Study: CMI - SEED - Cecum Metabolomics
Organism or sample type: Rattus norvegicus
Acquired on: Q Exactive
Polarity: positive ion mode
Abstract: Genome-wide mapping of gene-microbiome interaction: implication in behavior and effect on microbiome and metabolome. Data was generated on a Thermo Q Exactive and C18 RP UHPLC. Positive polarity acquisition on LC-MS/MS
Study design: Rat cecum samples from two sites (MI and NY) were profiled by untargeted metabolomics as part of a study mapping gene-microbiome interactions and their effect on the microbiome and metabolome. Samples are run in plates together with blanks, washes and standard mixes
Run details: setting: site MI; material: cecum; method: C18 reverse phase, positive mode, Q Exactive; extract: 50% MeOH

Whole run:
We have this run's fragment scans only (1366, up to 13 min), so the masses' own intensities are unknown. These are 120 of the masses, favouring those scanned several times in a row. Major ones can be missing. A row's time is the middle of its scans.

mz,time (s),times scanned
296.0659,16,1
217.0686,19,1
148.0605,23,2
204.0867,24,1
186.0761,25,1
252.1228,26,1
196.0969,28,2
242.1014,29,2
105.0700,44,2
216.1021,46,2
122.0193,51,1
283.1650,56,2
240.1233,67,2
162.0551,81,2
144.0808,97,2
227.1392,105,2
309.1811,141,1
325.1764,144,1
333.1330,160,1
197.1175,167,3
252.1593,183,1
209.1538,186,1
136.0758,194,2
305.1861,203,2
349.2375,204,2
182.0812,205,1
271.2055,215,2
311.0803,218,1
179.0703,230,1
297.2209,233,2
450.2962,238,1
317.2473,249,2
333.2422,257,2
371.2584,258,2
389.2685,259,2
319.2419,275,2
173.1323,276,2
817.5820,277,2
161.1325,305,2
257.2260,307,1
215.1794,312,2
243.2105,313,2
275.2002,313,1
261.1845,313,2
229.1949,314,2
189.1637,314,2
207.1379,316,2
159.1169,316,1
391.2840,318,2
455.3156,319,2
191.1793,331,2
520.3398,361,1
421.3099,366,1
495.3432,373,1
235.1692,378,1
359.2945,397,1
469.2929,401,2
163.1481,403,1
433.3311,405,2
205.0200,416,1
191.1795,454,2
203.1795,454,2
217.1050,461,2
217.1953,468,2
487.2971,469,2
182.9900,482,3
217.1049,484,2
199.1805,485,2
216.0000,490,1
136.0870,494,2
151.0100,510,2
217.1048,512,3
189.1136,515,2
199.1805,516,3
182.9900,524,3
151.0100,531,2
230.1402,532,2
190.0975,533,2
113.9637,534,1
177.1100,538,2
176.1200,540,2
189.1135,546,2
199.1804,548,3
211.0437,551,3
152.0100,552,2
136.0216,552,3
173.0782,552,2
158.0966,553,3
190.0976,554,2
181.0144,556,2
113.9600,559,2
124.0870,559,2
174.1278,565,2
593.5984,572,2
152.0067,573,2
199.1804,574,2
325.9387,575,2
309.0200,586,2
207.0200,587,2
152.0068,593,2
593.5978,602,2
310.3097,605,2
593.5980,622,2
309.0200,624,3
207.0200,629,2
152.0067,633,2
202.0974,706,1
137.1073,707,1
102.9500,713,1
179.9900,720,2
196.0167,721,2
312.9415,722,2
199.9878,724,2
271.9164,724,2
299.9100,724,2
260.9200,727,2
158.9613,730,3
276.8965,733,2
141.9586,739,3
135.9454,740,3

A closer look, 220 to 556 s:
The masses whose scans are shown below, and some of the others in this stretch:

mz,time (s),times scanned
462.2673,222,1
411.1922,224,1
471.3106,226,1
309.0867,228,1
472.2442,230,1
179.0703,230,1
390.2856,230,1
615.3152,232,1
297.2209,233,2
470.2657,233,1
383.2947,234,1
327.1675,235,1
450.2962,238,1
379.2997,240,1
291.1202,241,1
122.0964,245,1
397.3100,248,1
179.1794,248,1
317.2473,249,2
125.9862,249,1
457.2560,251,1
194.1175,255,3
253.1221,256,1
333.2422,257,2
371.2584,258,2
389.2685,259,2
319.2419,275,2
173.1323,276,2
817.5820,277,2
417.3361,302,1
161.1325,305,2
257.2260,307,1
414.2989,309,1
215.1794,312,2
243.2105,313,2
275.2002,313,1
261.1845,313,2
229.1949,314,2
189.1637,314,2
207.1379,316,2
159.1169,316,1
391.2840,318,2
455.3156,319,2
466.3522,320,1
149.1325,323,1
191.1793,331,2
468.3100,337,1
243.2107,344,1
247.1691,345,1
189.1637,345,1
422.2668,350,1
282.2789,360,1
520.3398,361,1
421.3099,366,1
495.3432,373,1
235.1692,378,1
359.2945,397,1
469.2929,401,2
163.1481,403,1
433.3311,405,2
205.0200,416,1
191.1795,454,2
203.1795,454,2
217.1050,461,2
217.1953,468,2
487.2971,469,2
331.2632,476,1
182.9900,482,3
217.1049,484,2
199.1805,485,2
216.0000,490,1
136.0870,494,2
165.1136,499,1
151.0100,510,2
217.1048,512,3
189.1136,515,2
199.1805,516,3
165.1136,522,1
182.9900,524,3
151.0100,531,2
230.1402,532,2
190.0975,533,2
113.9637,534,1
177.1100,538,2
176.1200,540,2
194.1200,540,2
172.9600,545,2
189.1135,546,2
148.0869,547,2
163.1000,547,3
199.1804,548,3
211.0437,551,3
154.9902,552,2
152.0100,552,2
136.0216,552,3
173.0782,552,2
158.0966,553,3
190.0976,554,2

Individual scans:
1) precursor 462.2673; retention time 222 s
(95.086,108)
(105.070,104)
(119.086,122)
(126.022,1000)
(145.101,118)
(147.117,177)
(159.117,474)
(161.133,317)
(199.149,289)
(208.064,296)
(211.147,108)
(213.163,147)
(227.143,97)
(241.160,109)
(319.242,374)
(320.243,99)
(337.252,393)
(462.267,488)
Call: Level 3: related to the [M+H-2H2O]+ ion of taurohyocholic acid, CC(CCC(=O)NCCS(=O)(=O)O)C1CCC2C3C(O)C(O)C4CC(O)CCC4(C)C3CCC12C, with -H2O (-18.0106 Da). That gives C26H40NO4S+. The scaffold is a hypothesis.
Annotated peaks:
  95.086 C7H11+
  105.070 C8H9+
  119.086 C9H11+
  126.022 C2H8NO3S+
  145.101 C11H13+
  147.117 C11H15+
  159.117 C12H15+
  161.133 C12H17+
  199.149 C15H19+
  208.064 C7H14NO4S+
  213.163 C16H21+
  227.143 C16H19O+
  319.242 C24H31+
  337.252 C24H33O+
  462.267 precursor

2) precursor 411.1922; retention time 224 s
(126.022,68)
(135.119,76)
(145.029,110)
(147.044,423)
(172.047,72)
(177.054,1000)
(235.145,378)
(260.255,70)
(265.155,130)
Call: Likely COc1cc(C=CC(=O)NCCCCNC(=O)C=Cc2ccc(O)cc2)ccc1O (C23H26N2O5, [M+H]+). (p = 0.71). Class: Cinnamic acids and derivatives.
Annotated peaks:
  145.029 C9H5O2+
  147.044 C9H7O2+ coumaroyl acylium
  177.054 C10H9O3+ feruloyl acylium
  235.145 C13H19N2O2+ from *NCCCCNC(=O)C=Cc1ccc(O)cc1
  265.155 C14H21N2O3+
Candidates for C23H26N2O5 [M+H]+, with the chance of each:
  COc1cc(C=CC(=O)NCCCCNC(=O)C=Cc2ccc(O)cc2)ccc1O (0.71)
  Coumaroyl feruloylputrescine, COc1cc(C=CC(=O)N(CCCCN)C(=O)C=Cc2ccc(O)cc2)ccc1O (0.04)
  none of these (0.25)

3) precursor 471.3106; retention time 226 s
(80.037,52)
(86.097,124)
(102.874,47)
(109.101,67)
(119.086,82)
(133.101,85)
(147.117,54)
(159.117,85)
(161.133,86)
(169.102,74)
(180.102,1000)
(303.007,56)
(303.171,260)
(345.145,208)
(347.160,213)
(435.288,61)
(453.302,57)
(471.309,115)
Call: By mass alone: 169.102 C13H13+, 159.117 C12H15+, 147.117 C11H15+, 133.101 C10H13+, 119.086 C9H11+, 109.101 C8H13+, 86.097 C5H12N+.

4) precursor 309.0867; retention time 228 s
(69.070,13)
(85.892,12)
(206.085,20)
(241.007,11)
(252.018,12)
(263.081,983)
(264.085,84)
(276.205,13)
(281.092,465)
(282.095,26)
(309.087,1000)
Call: Likely Flazin, O=C(O)c1cc2c([nH]c3ccccc32)c(-c2ccc(CO)o2)n1 (C17H12N2O4, [M+H]+). (p = 0.75).
Annotated peaks:
  263.081 C16H11N2O2+
  281.092 C16H13N2O3+
  309.087 precursor
Candidates for C17H12N2O4 [M+H]+, with the chance of each:
  Flazin, O=C(O)c1cc2c([nH]c3ccccc32)c(-c2ccc(CO)o2)n1 (0.75)
  none of these (0.25)

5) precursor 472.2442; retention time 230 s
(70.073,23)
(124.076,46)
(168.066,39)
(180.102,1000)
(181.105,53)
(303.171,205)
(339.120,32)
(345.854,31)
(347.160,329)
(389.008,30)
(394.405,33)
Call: Best ion formula, uncertain: C25H34N3O6+. Another ion of the same compound would help confirm this. (p = 0.55).
Annotated peaks:
  124.076 C7H10NO+
  180.102 C10H14NO2+
  303.171 C17H23N2O3+
  347.160 C18H23N2O5+

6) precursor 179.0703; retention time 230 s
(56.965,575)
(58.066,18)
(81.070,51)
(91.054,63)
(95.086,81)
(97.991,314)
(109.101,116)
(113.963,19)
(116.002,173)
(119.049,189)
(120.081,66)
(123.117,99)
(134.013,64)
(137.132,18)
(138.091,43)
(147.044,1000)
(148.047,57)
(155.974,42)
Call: Likely Methyl 4-hydroxycinnamate, COC(=O)C=Cc1ccc(O)cc1 (C10H10O3, [M+H]+). (p = 0.72). Class: Cinnamic acids and derivatives.
Annotated peaks:
  81.070 C6H9+
  91.054 C7H7+ benzyl/tropylium
  95.086 C7H11+
  119.049 C8H7O+ from *C=Cc1ccc(O)cc1
  147.044 C9H7O2+ coumaroyl acylium
Candidates for C10H10O3 [M+H]+, with the chance of each:
  Methyl 4-hydroxycinnamate, COC(=O)C=Cc1ccc(O)cc1 (0.72)
  none of these (0.28)

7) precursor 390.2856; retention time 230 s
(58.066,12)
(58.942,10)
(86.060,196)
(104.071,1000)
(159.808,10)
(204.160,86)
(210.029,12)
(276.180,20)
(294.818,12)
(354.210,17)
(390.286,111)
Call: Best ion formula, uncertain: C20H40NO6+. A better scan would help confirm this. (p = 0.80).
Annotated peaks:
  86.060 C4H8NO+
  104.071 C4H10NO2+
  204.160 C10H22NO3+
  390.286 precursor

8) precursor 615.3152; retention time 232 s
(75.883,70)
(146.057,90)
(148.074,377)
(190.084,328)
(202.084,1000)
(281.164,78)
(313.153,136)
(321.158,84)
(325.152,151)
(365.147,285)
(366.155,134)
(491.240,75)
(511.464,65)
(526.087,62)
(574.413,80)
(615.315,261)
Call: [M+Na]+ of C33H44N4O6; best candidate, uncertain: Urobilinogen, CCC1=C(C)C(Cc2[nH]c(Cc3[nH]c(CC4NC(=O)C(C)=C4CC)c(C)c3CCC(=O)O)c(CCC(=O)O)c2C)NC1=O. (p = 0.67). Class: Tetrapyrroles and derivatives.
Annotated peaks:
  146.057 C7H9NNaO+
  148.074 C7H11NNaO+
  190.084 C9H13NNaO2+
  202.084 C10H13NNaO2+
  281.164 C18H21N2O+
  313.153 C16H22N2NaO3+
  321.158 C18H22N2NaO2+
  325.152 C17H22N2NaO3+
  365.147 C19H22N2NaO4+
  491.240 C28H36NaO6+
  615.315 precursor
Candidates for C33H44N4O6 [M+Na]+, with the chance of each:
  Urobilinogen, CCC1=C(C)C(Cc2[nH]c(Cc3[nH]c(CC4NC(=O)C(C)=C4CC)c(C)c3CCC(=O)O)c(CCC(=O)O)c2C)NC1=O (0.67)
  CCC1=C(C)C(Cc2[nH]c(Cc3[nH]c(CC4NC(=O)C(CC)=C4C)c(C)c3CCC(=O)O)c(CCC(=O)O)c2C)NC1=O (0.08)
  none of these (0.25)

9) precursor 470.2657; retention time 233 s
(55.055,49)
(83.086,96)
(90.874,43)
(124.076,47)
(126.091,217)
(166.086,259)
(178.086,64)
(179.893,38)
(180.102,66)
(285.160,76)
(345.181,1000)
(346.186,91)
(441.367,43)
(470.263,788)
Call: By mass alone: 126.091 C7H12NO+, 83.086 C6H11+. Ranked ion formulas (unconfirmed): C26H36N3O5+, score 0.15.

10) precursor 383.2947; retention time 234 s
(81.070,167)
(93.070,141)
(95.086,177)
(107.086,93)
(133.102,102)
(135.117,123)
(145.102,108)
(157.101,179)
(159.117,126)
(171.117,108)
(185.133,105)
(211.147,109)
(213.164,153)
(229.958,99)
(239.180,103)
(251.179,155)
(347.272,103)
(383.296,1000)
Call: Likely formula C26H38O2 ([M+H]+, ion C26H39O2+). (p = 0.80). Class: Steroids and steroid derivatives.
Annotated peaks:
  81.070 C6H9+
  93.070 C7H9+
  95.086 C7H11+
  107.086 C8H11+
  133.102 C10H13+
  135.117 C10H15+
  145.102 C11H13+
  157.101 C12H13+
  159.117 C12H15+
  171.117 C13H15+
  185.133 C14H17+
  213.164 C16H21+
  239.180 C18H23+
  251.179 C19H23+
  383.296 precursor
Candidates, with the chance of each:
  Quingestrone, CC(=O)C1CCC2C3CC=C4C=C(OC5CCCC5)CCC4(C)C3CCC12C as [M+H]+ (0.47)
  CC(C=CC(C)C1CC(O)C2=C3CC(O)C4CC(O)CCC4(C)C3CCC21C)CO as [M+H-2H2O]+ (0.03)
  CCC1(O)CCC2(C)C(=CCC3C2CCC2(C)C(C(C)C=CC=O)=CCC32)C1 as [M+H]+ (0.03)
  none of these (0.47)

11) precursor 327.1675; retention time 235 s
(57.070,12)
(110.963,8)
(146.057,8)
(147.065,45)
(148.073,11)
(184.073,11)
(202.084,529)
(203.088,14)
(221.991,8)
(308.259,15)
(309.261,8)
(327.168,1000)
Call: Likely formula C17H24N2O3 ([M+Na]+, ion C17H24N2NaO3+). A better scan would help confirm this. (p = 0.79).
Annotated peaks:
  202.084 C10H13NNaO2+
  327.168 precursor

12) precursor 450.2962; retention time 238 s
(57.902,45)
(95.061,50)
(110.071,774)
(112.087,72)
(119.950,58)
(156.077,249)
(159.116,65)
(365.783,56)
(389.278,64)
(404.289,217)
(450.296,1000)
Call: Likely formula C24H39N3O5 ([M+H]+, ion C24H40N3O5+). (p = 0.74). Class: Carboxylic acids and derivatives.
Annotated peaks:
  95.061 C5H7N2+
  110.071 C5H8N3+
  112.087 C5H10N3+
  156.077 C6H10N3O2+
  159.116 C12H15+
  404.289 C23H38N3O3+
  450.296 precursor

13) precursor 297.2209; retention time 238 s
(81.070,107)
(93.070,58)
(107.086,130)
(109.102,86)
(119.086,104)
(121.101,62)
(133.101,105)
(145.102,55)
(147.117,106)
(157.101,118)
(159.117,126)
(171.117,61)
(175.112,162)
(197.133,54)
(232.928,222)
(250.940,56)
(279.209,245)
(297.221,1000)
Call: Ion formula C21H29O+; adduct and structure open. (p = 0.94).
Annotated peaks:
  81.070 C6H9+
  93.070 C7H9+
  107.086 C8H11+
  109.102 C8H13+
  119.086 C9H11+
  121.101 C9H13+
  133.101 C10H13+
  145.102 C11H13+
  147.117 C11H15+
  157.101 C12H13+
  159.117 C12H15+
  171.117 C13H15+
  175.112 C12H15O+
  197.133 C15H17+
  297.221 precursor
Candidates, with the chance of each:
  Alfaxalone, CC(=O)C1CCC2C3CCC4CC(O)CCC4(C)C3C(=O)CC12C as [M+H-2H2O]+ (0.26)
  CC(O)C1CCC2C3=CC=C4CC(O)CC(O)C4(C)C3CCC21C as [M+H-2H2O]+ (0.18)
  CC(O)C1=CCC2C3CC=C4C(O)C(O)CCC4(C)C3CCC12C as [M+H-2H2O]+ (0.09)
  16-Dehydropregnenolone, CC(=O)C1=CCC2C3CC=C4CC(O)CCC4(C)C3CCC12C as [M+H-H2O]+ (0.08)
  CC(=O)C1CCC2C3=CC=C4C=CCCC4(C)C3CCC12C as [M+H]+ (0.06)
  none of these (0.33)

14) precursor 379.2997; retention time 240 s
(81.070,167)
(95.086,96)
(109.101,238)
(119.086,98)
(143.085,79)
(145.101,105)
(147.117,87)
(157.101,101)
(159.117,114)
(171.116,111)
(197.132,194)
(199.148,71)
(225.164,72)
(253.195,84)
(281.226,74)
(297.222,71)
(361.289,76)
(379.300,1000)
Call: Ion formula C27H39O+; adduct and structure open. (p = 1.00). Class: Steroids and steroid derivatives.
Annotated peaks:
  81.070 C6H9+
  95.086 C7H11+
  109.101 C8H13+
  119.086 C9H11+
  143.085 C11H11+
  145.101 C11H13+
  147.117 C11H15+
  157.101 C12H13+
  159.117 C12H15+
  171.116 C13H15+
  197.132 C15H17+
  199.148 C15H19+
  225.164 C17H21+
  253.195 C19H25+
  281.226 C21H29+
  297.222 C21H29O+
  361.289 C27H37+
  379.300 precursor

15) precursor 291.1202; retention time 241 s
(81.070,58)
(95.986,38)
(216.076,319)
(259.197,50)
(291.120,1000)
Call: Best ion formula, uncertain: C14H20NaO5+. (p = 0.90).
Annotated peaks:
  81.070 C6H9+
  216.076 C11H13NaO3+•
  291.120 precursor

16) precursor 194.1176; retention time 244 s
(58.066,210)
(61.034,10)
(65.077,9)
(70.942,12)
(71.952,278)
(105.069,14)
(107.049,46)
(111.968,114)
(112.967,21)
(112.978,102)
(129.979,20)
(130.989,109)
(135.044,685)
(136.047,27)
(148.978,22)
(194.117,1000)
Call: Likely formula C11H16NO2 ([M]+, ion C11H16NO2+). (p = 0.81).
Annotated peaks:
  58.066 C3H8N+
  107.049 C7H7O+
  135.044 C8H7O2+
  194.117 precursor
Candidates for C11H16NO2 [M]+, with the chance of each:
  (4-carboxyphenyl)methyl-trimethylazanium, C[N+](C)(C)Cc1ccc(C(=O)O)cc1 (0.48)
  (3-carboxyphenyl)methyl-trimethylazanium, C[N+](C)(C)Cc1cccc(C(=O)O)c1 (0.03)
  none of these (0.49)

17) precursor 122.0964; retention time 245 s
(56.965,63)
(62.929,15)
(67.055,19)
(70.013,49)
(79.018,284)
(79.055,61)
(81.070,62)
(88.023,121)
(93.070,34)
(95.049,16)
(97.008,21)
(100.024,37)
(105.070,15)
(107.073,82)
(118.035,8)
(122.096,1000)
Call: Likely formula C8H11N ([M+H]+, ion C8H12N+).

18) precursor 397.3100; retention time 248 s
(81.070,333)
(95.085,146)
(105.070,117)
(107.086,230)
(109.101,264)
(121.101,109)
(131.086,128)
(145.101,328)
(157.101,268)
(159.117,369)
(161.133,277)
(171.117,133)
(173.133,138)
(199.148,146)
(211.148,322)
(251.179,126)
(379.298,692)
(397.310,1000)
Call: Ion formula C27H41O2+; adduct and structure open. (p = 1.00). Class: Steroids and steroid derivatives.
Annotated peaks:
  81.070 C6H9+
  95.085 C7H11+
  105.070 C8H9+
  107.086 C8H11+
  109.101 C8H13+
  121.101 C9H13+
  131.086 C10H11+
  145.101 C11H13+
  157.101 C12H13+
  159.117 C12H15+
  161.133 C12H17+
  171.117 C13H15+
  173.133 C13H17+
  199.148 C15H19+
  211.148 C16H19+
  251.179 C19H23+
  397.310 precursor

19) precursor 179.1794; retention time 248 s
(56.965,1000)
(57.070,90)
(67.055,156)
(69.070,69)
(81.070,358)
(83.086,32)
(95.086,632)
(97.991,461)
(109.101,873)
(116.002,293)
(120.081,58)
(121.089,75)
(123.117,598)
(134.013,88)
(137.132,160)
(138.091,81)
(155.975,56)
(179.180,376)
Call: Ion formula C13H23+; adduct and structure open. (p = 0.94).
Annotated peaks:
  57.070 C4H9+
  67.055 C5H7+
  69.070 C5H9+
  81.070 C6H9+
  95.086 C7H11+
  109.101 C8H13+
  123.117 C9H15+
  137.132 C10H17+
  179.180 precursor

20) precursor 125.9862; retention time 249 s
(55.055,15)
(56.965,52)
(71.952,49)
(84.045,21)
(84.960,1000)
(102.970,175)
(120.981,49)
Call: Likely calcium adduct ion: CaC3H4NO2+. (p = 0.65)

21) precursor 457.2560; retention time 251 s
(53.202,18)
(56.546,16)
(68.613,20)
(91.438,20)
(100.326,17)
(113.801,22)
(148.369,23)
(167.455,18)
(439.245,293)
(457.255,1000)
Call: Ion formula C25H38NaO6+; adduct and structure open. A better scan would help confirm this. (p = 0.93).
Annotated peaks:
  439.245 C25H36NaO5+
  457.255 precursor

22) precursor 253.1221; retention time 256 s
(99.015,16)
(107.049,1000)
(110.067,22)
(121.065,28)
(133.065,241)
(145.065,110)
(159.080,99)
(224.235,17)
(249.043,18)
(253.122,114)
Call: Ion formula C17H17O2+; adduct and structure open. (p = 1.00).
Annotated peaks:
  107.049 C7H7O+
  133.065 C9H9O+
  145.065 C10H9O+
  159.080 C11H11O+
  253.122 precursor
Candidates for C17H16O2 [M+H]+, with the chance of each:
  2,2'-spirobi[1,3-dihydroindene]-5,5'-diol, Oc1ccc2c(c1)CC1(C2)Cc2ccc(O)cc2C1 (0.05)
  1,5-bis(4-hydroxyphenyl)-1,4-pentadiene, Oc1ccc(C=CCC=Cc2ccc(O)cc2)cc1 (0.04)
  Oc1ccc(CC2CC=Cc3cc(O)ccc32)cc1 (0.03)
  none of these (0.88)

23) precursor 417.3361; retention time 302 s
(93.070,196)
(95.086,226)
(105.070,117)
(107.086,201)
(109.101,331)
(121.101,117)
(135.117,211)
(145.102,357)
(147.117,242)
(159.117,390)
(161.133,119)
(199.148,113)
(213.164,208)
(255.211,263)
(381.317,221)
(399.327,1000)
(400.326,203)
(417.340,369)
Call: Ion formula C27H45O3+; adduct and structure open. (p = 1.00). Class: Steroids and steroid derivatives.
Annotated peaks:
  93.070 C7H9+
  95.086 C7H11+
  105.070 C8H9+
  107.086 C8H11+
  109.101 C8H13+
  121.101 C9H13+
  135.117 C10H15+
  145.102 C11H13+
  147.117 C11H15+
  159.117 C12H15+
  161.133 C12H17+
  199.148 C15H19+
  213.164 C16H21+
  255.211 C19H27+
  399.327 C27H43O2+
  417.340 precursor

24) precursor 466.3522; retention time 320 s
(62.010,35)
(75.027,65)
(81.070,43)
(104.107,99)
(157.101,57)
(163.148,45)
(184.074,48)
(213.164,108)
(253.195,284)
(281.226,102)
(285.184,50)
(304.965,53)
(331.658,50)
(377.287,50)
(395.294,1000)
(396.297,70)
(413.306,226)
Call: Likely formula C27H44O5 ([M+NH4]+, ion C27H48NO5+). (p = 0.92). Class: Steroids and steroid derivatives.
Annotated peaks:
  81.070 C6H9+
  157.101 C12H13+
  163.148 C12H19+
  213.164 C16H21+
  253.195 C19H25+
  395.294 C27H39O2+
  413.306 C27H41O3+
Candidates for C27H44O5 [M+NH4]+, with the chance of each:
  CC(=CCCC(C)C1CCC2C3C(O)CC4CC(O)CCC4(C)C3CC(O)C12C)C(=O)O (0.39)
  C=CCC(CC(C)C1CCC2C3C(O)CC4CC(O)CCC4(C)C3CC(O)C12C)C(=O)O (0.05)
  CC(C=CC(C)C1CCC2C1C(O)CC1C2C(O)CC2CC(O)CCC21C)C(C)C(=O)O (0.04)
  none of these (0.52)

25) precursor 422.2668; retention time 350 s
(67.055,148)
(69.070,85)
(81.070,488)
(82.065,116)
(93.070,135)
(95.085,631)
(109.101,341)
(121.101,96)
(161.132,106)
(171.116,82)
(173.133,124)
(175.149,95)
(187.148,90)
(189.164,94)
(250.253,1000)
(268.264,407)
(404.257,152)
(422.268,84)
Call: Best ion formula, uncertain: C20H41NO6P+. (p = 0.69).
Annotated peaks:
  67.055 C5H7+
  69.070 C5H9+
  81.070 C6H9+
  82.065 C5H8N+
  93.070 C7H9+
  95.085 C7H11+
  109.101 C8H13+
  121.101 C9H13+
  161.132 C12H17+
  171.116 C13H15+
  173.133 C13H17+
  175.149 C13H19+
  187.148 C14H19+
  189.164 C14H21+
  250.253 C17H32N+
  268.264 C17H34NO+
  404.257 C20H39NO5P+
  422.268 precursor

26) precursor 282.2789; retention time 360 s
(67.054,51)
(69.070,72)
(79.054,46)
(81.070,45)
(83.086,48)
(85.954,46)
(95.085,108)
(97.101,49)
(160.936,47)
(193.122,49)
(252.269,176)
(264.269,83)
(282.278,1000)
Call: Ion formula C18H36NO+; adduct and structure open. (p = 1.00).
Annotated peaks:
  67.054 C5H7+
  69.070 C5H9+
  79.054 C6H7+
  81.070 C6H9+
  83.086 C6H11+
  95.085 C7H11+
  97.101 C7H13+
  252.269 C17H34N+
  264.269 C18H34N+
  282.278 precursor

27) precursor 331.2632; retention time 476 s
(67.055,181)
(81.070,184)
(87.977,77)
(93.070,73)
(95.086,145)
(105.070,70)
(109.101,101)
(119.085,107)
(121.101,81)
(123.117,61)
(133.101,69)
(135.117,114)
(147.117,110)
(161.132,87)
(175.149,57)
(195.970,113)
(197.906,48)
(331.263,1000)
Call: Ion formula C22H35O2+; adduct and structure open. (p = 1.00). Class: Fatty Acyls.
Annotated peaks:
  67.055 C5H7+
  81.070 C6H9+
  93.070 C7H9+
  95.086 C7H11+
  105.070 C8H9+
  109.101 C8H13+
  119.085 C9H11+
  121.101 C9H13+
  123.117 C9H15+
  133.101 C10H13+
  135.117 C10H15+
  147.117 C11H15+
  161.132 C12H17+
  331.263 precursor

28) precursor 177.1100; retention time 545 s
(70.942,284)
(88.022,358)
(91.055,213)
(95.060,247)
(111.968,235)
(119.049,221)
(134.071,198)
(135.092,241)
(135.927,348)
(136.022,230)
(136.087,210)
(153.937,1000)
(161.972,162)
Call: By mass alone: 95.060 C5H7N2+.

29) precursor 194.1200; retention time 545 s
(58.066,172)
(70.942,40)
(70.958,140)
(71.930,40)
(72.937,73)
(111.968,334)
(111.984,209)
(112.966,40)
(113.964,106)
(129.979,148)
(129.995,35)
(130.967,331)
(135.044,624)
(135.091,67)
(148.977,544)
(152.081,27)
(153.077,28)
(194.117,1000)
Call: Likely formula C11H15NO2 ([M+H]+, ion C11H16NO2+). Some main peaks are unassigned, so the spectrum may be mixed.

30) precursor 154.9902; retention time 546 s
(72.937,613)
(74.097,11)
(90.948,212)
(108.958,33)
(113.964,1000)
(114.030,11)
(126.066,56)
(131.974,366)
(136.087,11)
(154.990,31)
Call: Likely inorganic or metal-containing ion. (p = 0.80)

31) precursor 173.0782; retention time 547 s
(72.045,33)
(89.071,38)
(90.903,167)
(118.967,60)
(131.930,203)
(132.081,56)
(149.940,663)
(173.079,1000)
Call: Likely inorganic or metal-containing ion. (p = 0.80)

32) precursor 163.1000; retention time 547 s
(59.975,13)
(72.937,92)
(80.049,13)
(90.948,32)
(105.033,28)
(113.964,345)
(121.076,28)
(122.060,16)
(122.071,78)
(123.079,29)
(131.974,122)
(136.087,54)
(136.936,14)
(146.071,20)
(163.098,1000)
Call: No confident match or formula.

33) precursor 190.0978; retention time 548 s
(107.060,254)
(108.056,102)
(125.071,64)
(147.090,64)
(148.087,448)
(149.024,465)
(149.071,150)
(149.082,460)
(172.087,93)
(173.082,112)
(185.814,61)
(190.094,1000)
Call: Mass differences fit H2O to 172.087, C2H2O to 148.087. By mass alone: 172.087 C10H10N3+, 149.082 C7H9N4+, 148.087 C8H10N3+, 108.056 C5H6N3+, 107.060 C6H7N2+.

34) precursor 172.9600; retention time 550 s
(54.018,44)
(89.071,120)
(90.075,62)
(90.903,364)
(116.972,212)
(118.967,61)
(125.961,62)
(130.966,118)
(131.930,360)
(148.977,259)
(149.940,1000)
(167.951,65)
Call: Likely inorganic or metal-containing ion. (p = 0.80)

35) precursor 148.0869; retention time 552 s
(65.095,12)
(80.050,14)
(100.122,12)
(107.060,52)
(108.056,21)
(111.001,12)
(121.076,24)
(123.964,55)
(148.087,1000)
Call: Ion formula C8H10N3+; adduct and structure open. (p = 1.00).
Annotated peaks:
  80.050 C5H6N+
  107.060 C6H7N2+
  108.056 C5H6N3+
  121.076 C7H9N2+
  148.087 precursor

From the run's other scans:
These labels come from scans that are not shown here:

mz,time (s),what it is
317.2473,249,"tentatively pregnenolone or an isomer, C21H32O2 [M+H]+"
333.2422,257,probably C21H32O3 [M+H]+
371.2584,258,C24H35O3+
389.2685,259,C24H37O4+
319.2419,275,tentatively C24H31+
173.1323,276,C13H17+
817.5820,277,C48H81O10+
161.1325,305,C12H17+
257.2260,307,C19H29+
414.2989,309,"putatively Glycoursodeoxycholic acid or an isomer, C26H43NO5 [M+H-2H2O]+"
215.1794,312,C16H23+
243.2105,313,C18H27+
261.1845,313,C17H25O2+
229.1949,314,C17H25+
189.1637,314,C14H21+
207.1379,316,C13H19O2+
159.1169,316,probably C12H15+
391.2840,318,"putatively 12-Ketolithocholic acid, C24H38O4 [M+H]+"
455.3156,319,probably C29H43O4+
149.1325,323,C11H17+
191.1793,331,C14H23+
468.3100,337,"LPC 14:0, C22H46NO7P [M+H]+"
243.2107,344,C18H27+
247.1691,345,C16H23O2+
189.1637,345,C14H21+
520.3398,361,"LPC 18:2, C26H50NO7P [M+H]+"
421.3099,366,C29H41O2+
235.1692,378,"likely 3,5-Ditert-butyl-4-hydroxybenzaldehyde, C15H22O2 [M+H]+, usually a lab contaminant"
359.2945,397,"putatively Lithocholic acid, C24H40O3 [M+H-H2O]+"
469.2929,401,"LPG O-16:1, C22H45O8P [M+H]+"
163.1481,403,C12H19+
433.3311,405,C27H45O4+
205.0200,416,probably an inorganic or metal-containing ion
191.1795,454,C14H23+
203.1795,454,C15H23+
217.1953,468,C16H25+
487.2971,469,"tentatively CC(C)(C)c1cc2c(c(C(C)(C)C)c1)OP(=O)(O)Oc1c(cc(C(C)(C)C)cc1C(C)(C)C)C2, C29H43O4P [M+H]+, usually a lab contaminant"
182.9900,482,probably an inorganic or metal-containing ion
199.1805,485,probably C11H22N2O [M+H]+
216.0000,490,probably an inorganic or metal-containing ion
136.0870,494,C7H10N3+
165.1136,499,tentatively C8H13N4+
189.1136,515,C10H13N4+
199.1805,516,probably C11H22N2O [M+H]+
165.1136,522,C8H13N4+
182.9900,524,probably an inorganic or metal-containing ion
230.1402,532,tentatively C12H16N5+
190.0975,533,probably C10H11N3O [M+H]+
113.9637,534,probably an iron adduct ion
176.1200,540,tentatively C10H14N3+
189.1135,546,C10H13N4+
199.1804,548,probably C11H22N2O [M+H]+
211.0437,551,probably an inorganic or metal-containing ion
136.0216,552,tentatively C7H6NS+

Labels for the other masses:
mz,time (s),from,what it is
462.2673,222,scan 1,C26H40NO4S+
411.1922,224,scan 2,"likely COc1cc(C=CC(=O)NCCCCNC(=O)C=Cc2ccc(O)cc2)ccc1O, C23H26N2O5 [M+H]+"
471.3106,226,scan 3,no label
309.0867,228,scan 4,"likely Flazin, C17H12N2O4 [M+H]+"
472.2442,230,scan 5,tentatively C25H34N3O6+
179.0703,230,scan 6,"likely Methyl 4-hydroxycinnamate, C10H10O3 [M+H]+"
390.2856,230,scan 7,tentatively C20H40NO6+
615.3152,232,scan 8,"tentatively Urobilinogen, C33H44N4O6 [M+Na]+"
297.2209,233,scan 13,C21H29O+
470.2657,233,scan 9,no label
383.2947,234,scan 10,probably C26H38O2 [M+H]+
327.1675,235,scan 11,probably C17H24N2O3 [M+Na]+
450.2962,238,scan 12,probably C24H39N3O5 [M+H]+
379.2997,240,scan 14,C27H39O+
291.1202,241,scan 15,tentatively C14H20NaO5+
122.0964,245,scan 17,probably C8H11N [M+H]+
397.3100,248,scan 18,C27H41O2+
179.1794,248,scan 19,C13H23+
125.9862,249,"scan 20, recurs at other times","probably a calcium adduct ion (perhaps background, or a peak's tail)"
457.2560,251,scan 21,probably C25H38NaO6+
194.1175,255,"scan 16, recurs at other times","probably C11H16NO2 [M]+ (perhaps background, or a peak's tail)"
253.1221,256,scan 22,C17H17O2+
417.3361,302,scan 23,C27H45O3+
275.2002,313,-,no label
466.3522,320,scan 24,probably C27H44O5 [M+NH4]+
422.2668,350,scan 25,tentatively C20H41NO6P+
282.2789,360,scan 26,C18H36NO+
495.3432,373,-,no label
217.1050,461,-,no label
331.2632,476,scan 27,C22H35O2+
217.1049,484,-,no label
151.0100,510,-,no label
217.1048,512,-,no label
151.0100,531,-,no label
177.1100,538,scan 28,no label
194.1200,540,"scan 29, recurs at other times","probably C11H15NO2 [M+H]+ (the spectrum may be mixed) (perhaps background, or a peak's tail)"
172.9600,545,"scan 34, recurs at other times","probably an inorganic or metal-containing ion (perhaps background, or a peak's tail)"
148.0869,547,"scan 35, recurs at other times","C8H10N3+ (perhaps background, or a peak's tail)"
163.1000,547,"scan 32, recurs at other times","no label (perhaps background, or a peak's tail)"
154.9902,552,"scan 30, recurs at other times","probably an inorganic or metal-containing ion (perhaps background, or a peak's tail)"
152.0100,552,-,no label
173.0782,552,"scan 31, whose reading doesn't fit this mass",no label
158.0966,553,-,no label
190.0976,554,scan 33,no label